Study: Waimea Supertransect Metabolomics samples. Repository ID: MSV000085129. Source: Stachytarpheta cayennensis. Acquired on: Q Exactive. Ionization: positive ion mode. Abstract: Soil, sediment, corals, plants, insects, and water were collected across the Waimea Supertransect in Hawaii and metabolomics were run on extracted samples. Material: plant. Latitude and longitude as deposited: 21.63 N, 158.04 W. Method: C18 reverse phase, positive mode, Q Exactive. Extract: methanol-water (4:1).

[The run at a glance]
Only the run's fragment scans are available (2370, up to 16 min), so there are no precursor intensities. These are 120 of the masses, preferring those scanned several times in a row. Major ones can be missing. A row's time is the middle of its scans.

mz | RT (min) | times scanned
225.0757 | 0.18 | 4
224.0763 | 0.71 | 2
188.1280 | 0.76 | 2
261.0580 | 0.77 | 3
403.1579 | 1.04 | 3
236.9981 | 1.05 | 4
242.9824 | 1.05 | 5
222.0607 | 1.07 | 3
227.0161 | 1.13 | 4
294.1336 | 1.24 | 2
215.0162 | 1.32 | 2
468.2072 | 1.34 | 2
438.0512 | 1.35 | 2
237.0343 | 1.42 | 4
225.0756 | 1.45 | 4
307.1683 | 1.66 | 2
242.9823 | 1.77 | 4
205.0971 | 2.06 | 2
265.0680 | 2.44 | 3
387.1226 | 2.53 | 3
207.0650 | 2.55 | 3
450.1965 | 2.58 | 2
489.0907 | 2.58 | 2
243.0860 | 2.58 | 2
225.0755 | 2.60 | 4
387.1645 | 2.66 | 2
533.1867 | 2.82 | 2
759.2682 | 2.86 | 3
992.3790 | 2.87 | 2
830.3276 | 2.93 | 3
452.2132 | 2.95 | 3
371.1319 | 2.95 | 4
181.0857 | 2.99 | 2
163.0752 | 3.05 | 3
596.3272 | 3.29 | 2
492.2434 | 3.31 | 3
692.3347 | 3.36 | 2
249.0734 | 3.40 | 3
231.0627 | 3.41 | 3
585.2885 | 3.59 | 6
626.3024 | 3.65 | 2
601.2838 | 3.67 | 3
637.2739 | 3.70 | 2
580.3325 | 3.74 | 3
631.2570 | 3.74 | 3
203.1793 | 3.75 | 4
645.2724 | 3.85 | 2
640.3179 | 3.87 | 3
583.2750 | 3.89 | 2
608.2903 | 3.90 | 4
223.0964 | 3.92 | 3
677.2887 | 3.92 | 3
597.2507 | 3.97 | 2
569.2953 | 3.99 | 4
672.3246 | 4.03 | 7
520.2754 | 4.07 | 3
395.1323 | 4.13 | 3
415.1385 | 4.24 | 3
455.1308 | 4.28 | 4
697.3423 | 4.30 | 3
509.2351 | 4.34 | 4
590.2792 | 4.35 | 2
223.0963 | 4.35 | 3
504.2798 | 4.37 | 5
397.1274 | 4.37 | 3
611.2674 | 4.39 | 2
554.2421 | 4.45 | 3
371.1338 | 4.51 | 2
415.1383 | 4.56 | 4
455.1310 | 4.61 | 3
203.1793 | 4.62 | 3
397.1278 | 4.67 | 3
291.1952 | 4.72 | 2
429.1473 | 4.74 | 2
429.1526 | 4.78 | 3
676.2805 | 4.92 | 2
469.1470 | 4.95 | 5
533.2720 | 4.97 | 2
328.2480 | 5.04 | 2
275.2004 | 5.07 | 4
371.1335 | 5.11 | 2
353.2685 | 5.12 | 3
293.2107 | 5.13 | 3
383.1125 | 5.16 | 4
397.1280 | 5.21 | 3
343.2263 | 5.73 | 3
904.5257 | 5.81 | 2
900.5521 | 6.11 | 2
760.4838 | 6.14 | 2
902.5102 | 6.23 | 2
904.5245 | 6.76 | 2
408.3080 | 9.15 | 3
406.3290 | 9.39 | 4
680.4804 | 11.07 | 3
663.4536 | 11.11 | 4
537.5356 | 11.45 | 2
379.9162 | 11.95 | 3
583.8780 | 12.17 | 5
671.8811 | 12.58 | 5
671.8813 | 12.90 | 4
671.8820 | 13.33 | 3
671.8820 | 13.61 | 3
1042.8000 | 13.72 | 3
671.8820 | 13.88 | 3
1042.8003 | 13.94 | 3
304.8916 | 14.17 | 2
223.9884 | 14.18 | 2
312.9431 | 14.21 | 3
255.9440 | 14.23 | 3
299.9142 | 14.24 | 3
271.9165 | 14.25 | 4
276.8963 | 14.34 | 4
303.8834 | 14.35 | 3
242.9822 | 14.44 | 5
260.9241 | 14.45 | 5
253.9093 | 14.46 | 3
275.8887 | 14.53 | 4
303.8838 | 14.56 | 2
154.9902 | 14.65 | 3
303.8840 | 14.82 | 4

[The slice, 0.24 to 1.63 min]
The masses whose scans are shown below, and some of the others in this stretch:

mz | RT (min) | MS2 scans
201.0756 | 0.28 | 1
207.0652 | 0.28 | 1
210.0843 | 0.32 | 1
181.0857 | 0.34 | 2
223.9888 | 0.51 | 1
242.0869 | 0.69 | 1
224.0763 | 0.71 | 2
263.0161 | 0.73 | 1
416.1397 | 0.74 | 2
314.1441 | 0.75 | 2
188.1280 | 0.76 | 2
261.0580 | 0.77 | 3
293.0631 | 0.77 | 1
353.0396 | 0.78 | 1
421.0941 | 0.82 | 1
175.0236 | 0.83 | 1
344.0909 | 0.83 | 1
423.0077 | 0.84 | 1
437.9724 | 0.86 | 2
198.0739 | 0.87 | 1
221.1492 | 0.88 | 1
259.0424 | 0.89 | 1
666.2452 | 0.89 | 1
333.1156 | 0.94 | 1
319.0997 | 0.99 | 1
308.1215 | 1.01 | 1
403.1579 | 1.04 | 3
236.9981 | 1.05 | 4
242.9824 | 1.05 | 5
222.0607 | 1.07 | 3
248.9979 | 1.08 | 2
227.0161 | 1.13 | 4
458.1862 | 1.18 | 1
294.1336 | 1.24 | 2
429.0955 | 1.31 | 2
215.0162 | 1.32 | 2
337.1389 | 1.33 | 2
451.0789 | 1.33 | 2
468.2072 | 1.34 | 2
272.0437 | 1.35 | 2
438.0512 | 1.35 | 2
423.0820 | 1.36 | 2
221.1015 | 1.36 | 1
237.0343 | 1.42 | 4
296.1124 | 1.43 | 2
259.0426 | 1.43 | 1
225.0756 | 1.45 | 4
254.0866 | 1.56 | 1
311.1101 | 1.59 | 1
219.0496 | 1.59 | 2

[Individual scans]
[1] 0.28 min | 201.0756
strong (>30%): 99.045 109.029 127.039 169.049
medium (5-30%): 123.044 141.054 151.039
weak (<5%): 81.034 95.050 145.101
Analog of 3-hydroxy-4-methoxy-2,3-dihydropyran-6-one (COC1=CC(=O)OCC1O); mass difference +56.0262, +C3H4O. Formula C9H12O5, [M+H]+. Treat the relationship as a lead only.
Peak formulas, by exact mass:
169.049 C8H9O4+
151.039 C8H7O3+
141.054 C7H9O3+
127.039 C6H7O3+
123.044 C7H7O2+
109.029 C6H5O2+
99.045 C5H7O2+

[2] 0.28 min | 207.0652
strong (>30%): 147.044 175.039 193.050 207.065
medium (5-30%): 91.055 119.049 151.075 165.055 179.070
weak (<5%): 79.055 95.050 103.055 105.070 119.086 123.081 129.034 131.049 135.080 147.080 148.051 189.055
Level 3: related to the [M+H-H2O]+ ion of IsoFerulic acid, COc1ccc(C=CC(=O)O)cc1O, with +CH2O (+30.0106 Da). Ion formula C11H11O4+. Treat the relationship as a lead only.
Peak formulas, by exact mass:
207.065 C11H11O4+ precursor
193.050 C10H9O4+
189.055 C11H9O3+
179.070 C10H11O3+
175.039 C10H7O3+
165.055 C9H9O3+
151.075 C9H11O2+
147.044 C9H7O2+
135.080 C9H11O+
131.049 C9H7O+
119.049 C8H7O+
105.070 C8H9+
103.055 C8H7+

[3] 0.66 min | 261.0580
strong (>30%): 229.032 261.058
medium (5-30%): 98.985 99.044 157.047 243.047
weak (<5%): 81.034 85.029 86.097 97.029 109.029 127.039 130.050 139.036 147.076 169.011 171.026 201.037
Likely formula C8H14O8 ([M+Na]+, ion C8H14NaO8+).
Peak formulas, by exact mass:
261.058 C8H14NaO8+ precursor
243.047 C8H12NaO7+
229.032 C7H10NaO7+
201.037 C6H10NaO6+
169.011 C5H6NaO5+
157.047 C5H10NaO4+
109.029 C6H5O2+
99.044 C5H7O2+
85.029 C4H5O2+
81.034 C5H5O+

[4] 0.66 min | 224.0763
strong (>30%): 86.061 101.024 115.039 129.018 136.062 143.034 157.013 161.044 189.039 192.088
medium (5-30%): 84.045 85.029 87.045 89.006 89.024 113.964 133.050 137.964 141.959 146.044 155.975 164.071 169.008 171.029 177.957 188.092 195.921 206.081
Composition C7H14NO7+; not identified further.
Peak formulas, by exact mass:
189.039 C7H9O6+
171.029 C7H7O5+
161.044 C6H9O5+
157.013 C6H5O5+
143.034 C6H7O4+
133.050 C5H9O4+
129.018 C5H5O4+
115.039 C5H7O3+
101.024 C4H5O3+
89.024 C3H5O3+
87.045 C4H7O2+
85.029 C4H5O2+

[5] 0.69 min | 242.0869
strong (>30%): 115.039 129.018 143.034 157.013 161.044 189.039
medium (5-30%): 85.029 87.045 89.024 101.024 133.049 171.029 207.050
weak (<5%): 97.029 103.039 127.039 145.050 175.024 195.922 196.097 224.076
Likely formula C7H12O8 ([M+NH4]+, ion C7H16NO8+).
Peak formulas, by exact mass:
207.050 C7H11O7+
189.039 C7H9O6+
171.029 C7H7O5+
161.044 C6H9O5+
157.013 C6H5O5+
145.050 C6H9O4+
143.034 C6H7O4+
133.049 C5H9O4+
129.018 C5H5O4+
127.039 C6H7O3+
115.039 C5H7O3+
103.039 C4H7O3+
101.024 C4H5O3+
89.024 C3H5O3+
87.045 C4H7O2+
85.029 C4H5O2+
Possible structures for C7H12O8 [M+NH4]+ (probability):
0.07 2,3,5-trihydroxy-4-methoxyhexanedioic acid, COC(C(O)C(=O)O)C(O)C(O)C(=O)O
0.04 3,4,5,6-tetrahydroxy-4-methoxyoxane-2-carboxylic acid, COC1(O)C(O)C(O)OC(C(=O)O)C1O
0.04 3,4,5,6-tetrahydroxy-3-methoxyoxane-2-carboxylic acid, COC1(O)C(C(=O)O)OC(O)C(O)C1O
0.03 2,3,4-trihydroxy-5-methoxyhexanedioic acid, COC(C(=O)O)C(O)C(O)C(O)C(=O)O (in silico)
0.82 other

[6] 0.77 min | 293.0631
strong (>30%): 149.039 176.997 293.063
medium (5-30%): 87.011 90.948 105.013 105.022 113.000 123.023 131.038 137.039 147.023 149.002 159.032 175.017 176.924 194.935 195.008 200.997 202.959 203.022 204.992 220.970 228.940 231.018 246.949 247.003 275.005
Reads as calcium adduct ion (CaC12H17N2O2S+).

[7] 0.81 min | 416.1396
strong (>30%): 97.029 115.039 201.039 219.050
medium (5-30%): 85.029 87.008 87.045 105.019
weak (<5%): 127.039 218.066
Likely formula C14H22O13 ([M+NH4]+, ion C14H26NO13+).
Peak formulas, by exact mass:
219.050 C8H11O7+
201.039 C8H9O6+
115.039 C5H7O3+
105.019 C3H5O4+
97.029 C5H5O2+
87.045 C4H7O2+
87.008 C3H3O3+
85.029 C4H5O2+

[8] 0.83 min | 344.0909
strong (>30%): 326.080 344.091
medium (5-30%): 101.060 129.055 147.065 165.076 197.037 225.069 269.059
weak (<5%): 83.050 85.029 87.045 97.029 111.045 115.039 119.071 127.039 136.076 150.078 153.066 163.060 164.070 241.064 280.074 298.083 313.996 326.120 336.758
Likely formula C13H17N3O6S ([M+H]+, ion C13H18N3O6S+).
Peak formulas, by exact mass:
344.091 C13H18N3O6S+ precursor
326.080 C13H16N3O5S+
280.074 C12H14N3O3S+
269.059 C11H13N2O4S+
241.064 C10H13N2O3S+
225.069 C10H13N2O2S+
197.037 C8H9N2O2S+
165.076 C6H13O5+
164.070 C9H10NO2+
163.060 C6H11O5+
153.066 C7H9N2O2+
147.065 C6H11O4+
136.076 C8H10NO+
129.055 C6H9O3+
119.071 C5H11O3+
115.039 C5H7O3+
111.045 C6H7O2+
101.060 C5H9O2+
97.029 C5H5O2+
87.045 C4H7O2+
85.029 C4H5O2+

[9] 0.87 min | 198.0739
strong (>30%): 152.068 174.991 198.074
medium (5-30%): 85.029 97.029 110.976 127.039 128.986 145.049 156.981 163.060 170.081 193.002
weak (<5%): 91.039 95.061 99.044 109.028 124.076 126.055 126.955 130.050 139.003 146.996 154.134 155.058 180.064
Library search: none. Formula: undetermined. Mass differences fit CH2O2 to 152.068. Fragments with one fitting formula: 145.049 C6H9O4+, 95.061 C5H7N2+, 85.029 C4H5O2+.

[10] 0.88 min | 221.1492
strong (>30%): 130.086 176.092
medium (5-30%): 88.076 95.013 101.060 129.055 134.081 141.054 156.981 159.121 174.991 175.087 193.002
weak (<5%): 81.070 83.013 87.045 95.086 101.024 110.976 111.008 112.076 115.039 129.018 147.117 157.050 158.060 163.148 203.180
Likely formula C9H17NO4 ([M+NH4]+, ion C9H21N2O4+).
Peak formulas, by exact mass:
176.092 C7H14NO4+
134.081 C5H12NO3+
130.086 C6H12NO2+
129.055 C6H9O3+
101.060 C5H9O2+
95.013 C5H3O2+
88.076 C4H10NO+

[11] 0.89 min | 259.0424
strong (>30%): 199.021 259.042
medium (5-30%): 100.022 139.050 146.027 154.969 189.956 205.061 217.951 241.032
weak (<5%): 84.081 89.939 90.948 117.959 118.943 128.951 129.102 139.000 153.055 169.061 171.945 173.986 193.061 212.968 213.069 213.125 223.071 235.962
Likely formula C8H12O8 ([M+Na]+, ion C8H12NaO8+).

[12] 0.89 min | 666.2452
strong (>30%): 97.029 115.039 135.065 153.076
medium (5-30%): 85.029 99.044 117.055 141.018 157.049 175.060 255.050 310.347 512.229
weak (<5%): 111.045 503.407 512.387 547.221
Likely formula C24H40O20 ([M+NH4]+, ion C24H44NO20+). Likely class: Organooxygen compounds.
Peak formulas, by exact mass:
255.050 C11H11O7+
175.060 C7H11O5+
157.049 C7H9O4+
153.076 C5H13O5+
141.018 C6H5O4+
135.065 C5H11O4+
117.055 C5H9O3+
115.039 C5H7O3+
111.045 C6H7O2+
99.044 C5H7O2+
97.029 C5H5O2+
85.029 C4H5O2+

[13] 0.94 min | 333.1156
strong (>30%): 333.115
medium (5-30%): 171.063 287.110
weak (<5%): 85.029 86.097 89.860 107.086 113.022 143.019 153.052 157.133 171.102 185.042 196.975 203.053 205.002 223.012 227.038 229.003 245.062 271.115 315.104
Likely formula C12H22O9 ([M+Na]+, ion C12H22NaO9+).
Peak formulas, by exact mass:
333.115 C12H22NaO9+ precursor
287.110 C11H20NaO7+
271.115 C11H20NaO6+
203.053 C6H12NaO6+
185.042 C6H10NaO5+
171.102 C9H15O3+
171.063 C6H12NaO4+
153.052 C6H10NaO3+
107.086 C8H11+
85.029 C4H5O2+

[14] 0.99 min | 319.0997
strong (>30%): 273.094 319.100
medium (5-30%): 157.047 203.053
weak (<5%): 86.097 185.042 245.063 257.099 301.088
Likely formula C11H20O9 ([M+Na]+, ion C11H20NaO9+).
Peak formulas, by exact mass:
319.100 C11H20NaO9+ precursor
273.094 C10H18NaO7+
203.053 C6H12NaO6+
185.042 C6H10NaO5+
157.047 C5H10NaO4+

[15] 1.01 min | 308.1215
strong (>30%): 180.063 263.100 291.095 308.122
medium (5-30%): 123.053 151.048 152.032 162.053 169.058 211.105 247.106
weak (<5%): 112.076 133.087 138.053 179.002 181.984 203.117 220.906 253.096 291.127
Likely formula C12H19N3O5 ([M+Na]+, ion C12H19N3NaO5+). Likely class: Carboxylic acids and derivatives.
Peak formulas, by exact mass:
308.122 C12H19N3NaO5+ precursor
291.095 C12H16N2NaO5+
263.100 C11H16N2NaO4+
247.106 C11H16N2NaO3+
211.105 C8H16N2NaO3+
203.117 C10H16N2NaO+
180.063 C7H11NNaO3+
169.058 C5H10N2NaO3+
162.053 C7H9NNaO2+
152.032 C5H7NNaO3+
151.048 C5H8N2NaO2+
138.053 C5H9NNaO2+
123.053 C4H8N2NaO+
112.076 C6H10NO+
Possible structures for C12H19N3O5 [M+Na]+ (probability):
0.20 CC(=O)N1CCCC1C(=O)NC(CCC(N)=O)C(=O)O (in silico)
0.80 other

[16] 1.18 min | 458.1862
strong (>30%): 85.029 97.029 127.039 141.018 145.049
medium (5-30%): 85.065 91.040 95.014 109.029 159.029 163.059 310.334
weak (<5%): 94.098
Likely formula C17H28O13 ([M+NH4]+, ion C17H32NO13+).
Peak formulas, by exact mass:
163.059 C6H11O5+
159.029 C6H7O5+
145.049 C6H9O4+
141.018 C6H5O4+
127.039 C6H7O3+
109.029 C6H5O2+
97.029 C5H5O2+
95.014 C5H3O2+
91.040 C3H7O3+
85.065 C5H9O+
85.029 C4H5O2+

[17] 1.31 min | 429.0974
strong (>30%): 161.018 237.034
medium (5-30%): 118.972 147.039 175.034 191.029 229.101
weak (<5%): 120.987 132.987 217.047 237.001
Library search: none. Tentative formulas, best first: C15H26O10PS+, score 0.57. Under C15H26O10PS+: fragments: 237.034 C8H14O4PS+, 237.001 C3H10O10P+, 229.101 C8H22O3PS+.

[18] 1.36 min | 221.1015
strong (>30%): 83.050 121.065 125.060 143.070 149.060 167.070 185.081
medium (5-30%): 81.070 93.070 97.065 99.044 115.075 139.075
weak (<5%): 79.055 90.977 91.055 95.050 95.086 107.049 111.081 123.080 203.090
Likely formula C9H16O6 ([M+H]+, ion C9H17O6+).
Peak formulas, by exact mass:
185.081 C9H13O4+
167.070 C9H11O3+
149.060 C9H9O2+
143.070 C7H11O3+
139.075 C8H11O2+
125.060 C7H9O2+
121.065 C8H9O+
115.075 C6H11O2+
99.044 C5H7O2+
97.065 C6H9O+
95.050 C6H7O+
93.070 C7H9+
91.055 C7H7+
83.050 C5H7O+
81.070 C6H9+
Possible structures for C9H16O6 [M+H]+ (probability):
0.19 3,7-dihydroxynonanedioic acid, O=C(O)CC(O)CCCC(O)CC(=O)O
0.17 3,5-dihydroxynonanedioic acid, O=C(O)CCCC(O)CC(O)CC(=O)O
0.64 other

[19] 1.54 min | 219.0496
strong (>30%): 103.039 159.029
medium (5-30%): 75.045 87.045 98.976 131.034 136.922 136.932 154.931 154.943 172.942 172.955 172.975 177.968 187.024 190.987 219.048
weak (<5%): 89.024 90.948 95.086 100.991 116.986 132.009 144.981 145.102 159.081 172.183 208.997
Tentative composition C8H11O7+.
Peak formulas, by exact mass:
219.048 C8H11O7+ precursor
187.024 C7H7O6+
159.029 C6H7O5+
131.034 C5H7O4+
103.039 C4H7O3+
89.024 C3H5O3+
87.045 C4H7O2+
75.045 C3H7O2+

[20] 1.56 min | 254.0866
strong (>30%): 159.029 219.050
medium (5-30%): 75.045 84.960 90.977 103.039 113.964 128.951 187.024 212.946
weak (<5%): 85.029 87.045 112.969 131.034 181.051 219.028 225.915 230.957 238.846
Likely formula C8H12O8 ([M+NH4]+, ion C8H16NO8+).
Peak formulas, by exact mass:
219.050 C8H11O7+
187.024 C7H7O6+
159.029 C6H7O5+
131.034 C5H7O4+
103.039 C4H7O3+
87.045 C4H7O2+
75.045 C3H7O2+
Possible structures for C8H12O8 [M+NH4]+ (probability):
0.13 COC(=O)C(O)C(O)(C(=O)OC)C(=O)OC (in silico)
0.09 COC(=O)C(O)C(O)(CC(=O)O)C(=O)OC
0.78 other

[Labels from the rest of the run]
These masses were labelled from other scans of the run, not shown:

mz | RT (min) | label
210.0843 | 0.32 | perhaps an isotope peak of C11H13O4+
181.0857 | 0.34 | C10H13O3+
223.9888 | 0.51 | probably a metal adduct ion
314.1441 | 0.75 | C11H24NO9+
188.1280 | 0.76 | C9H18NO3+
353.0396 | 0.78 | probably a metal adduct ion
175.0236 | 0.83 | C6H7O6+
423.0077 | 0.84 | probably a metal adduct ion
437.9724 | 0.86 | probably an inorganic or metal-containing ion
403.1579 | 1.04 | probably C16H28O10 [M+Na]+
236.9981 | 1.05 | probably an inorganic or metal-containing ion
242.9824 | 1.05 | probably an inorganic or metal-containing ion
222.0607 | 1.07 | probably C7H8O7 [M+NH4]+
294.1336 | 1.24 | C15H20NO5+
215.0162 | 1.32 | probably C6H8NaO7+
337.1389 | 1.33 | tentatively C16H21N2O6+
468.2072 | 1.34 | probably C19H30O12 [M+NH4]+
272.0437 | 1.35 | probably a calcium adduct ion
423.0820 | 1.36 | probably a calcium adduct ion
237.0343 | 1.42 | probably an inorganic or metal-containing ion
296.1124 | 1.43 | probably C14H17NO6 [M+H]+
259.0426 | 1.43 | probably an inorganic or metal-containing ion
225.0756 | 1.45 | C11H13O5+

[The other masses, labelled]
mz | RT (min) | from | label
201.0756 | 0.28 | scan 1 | probably C9H12O5 [M+H]+
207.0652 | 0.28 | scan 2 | C11H11O4+
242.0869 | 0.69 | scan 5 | probably C7H12O8 [M+NH4]+
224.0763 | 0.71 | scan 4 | C7H14NO7+
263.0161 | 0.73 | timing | probably [M+K]+ of the molecule that gives 242.0869 (C7H12O8)
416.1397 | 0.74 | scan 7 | probably C14H22O13 [M+NH4]+
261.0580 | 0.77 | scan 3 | probably C8H14O8 [M+Na]+
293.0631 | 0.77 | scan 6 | probably a calcium adduct ion
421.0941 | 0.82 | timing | probably [M+Na]+ of the molecule that gives 416.1397 (C14H22O13)
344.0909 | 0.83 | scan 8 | probably C13H17N3O6S [M+H]+
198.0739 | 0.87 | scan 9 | no label
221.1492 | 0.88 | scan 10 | probably C9H17NO4 [M+NH4]+
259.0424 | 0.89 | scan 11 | probably C8H12O8 [M+Na]+
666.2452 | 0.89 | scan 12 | probably C24H40O20 [M+NH4]+
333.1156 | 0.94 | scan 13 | probably C12H22O9 [M+Na]+
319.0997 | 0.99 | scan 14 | probably C11H20O9 [M+Na]+
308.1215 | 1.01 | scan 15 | probably C12H19N3O5 [M+Na]+
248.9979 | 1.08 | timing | probably [M+2Na-H]+ of the molecule that gives 222.0607 (C7H8O7)
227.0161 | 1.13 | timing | probably [M+Na]+ of the molecule that gives 222.0607 (C7H8O7)
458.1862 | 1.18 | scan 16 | probably C17H28O13 [M+NH4]+
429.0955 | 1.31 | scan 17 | no label
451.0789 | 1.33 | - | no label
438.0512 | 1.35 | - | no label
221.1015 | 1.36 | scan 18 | probably C9H16O6 [M+H]+
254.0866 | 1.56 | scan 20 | probably C8H12O8 [M+NH4]+
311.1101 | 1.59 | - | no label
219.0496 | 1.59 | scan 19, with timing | probably [M+H-H2O]+ of the molecule that gives 254.0866 (C8H12O8)

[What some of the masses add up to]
- At 0.69 min, 2 masses probably come from one molecule, C7H12O8: 242.0869 [M+NH4]+ and 263.0161 [M+K]+.
- At 0.74 min, 2 masses probably come from one molecule, C14H22O13: 416.1397 [M+NH4]+ and 421.0941 [M+Na]+.
- At 1.07 min, 3 masses probably come from one molecule, C7H8O7: 222.0607 [M+NH4]+, 227.0161 [M+Na]+ and 248.9979 [M+2Na-H]+.
- At 1.56 min, 2 masses probably come from one molecule, C8H12O8: 254.0866 [M+NH4]+ and 219.0496 [M+H-H2O]+.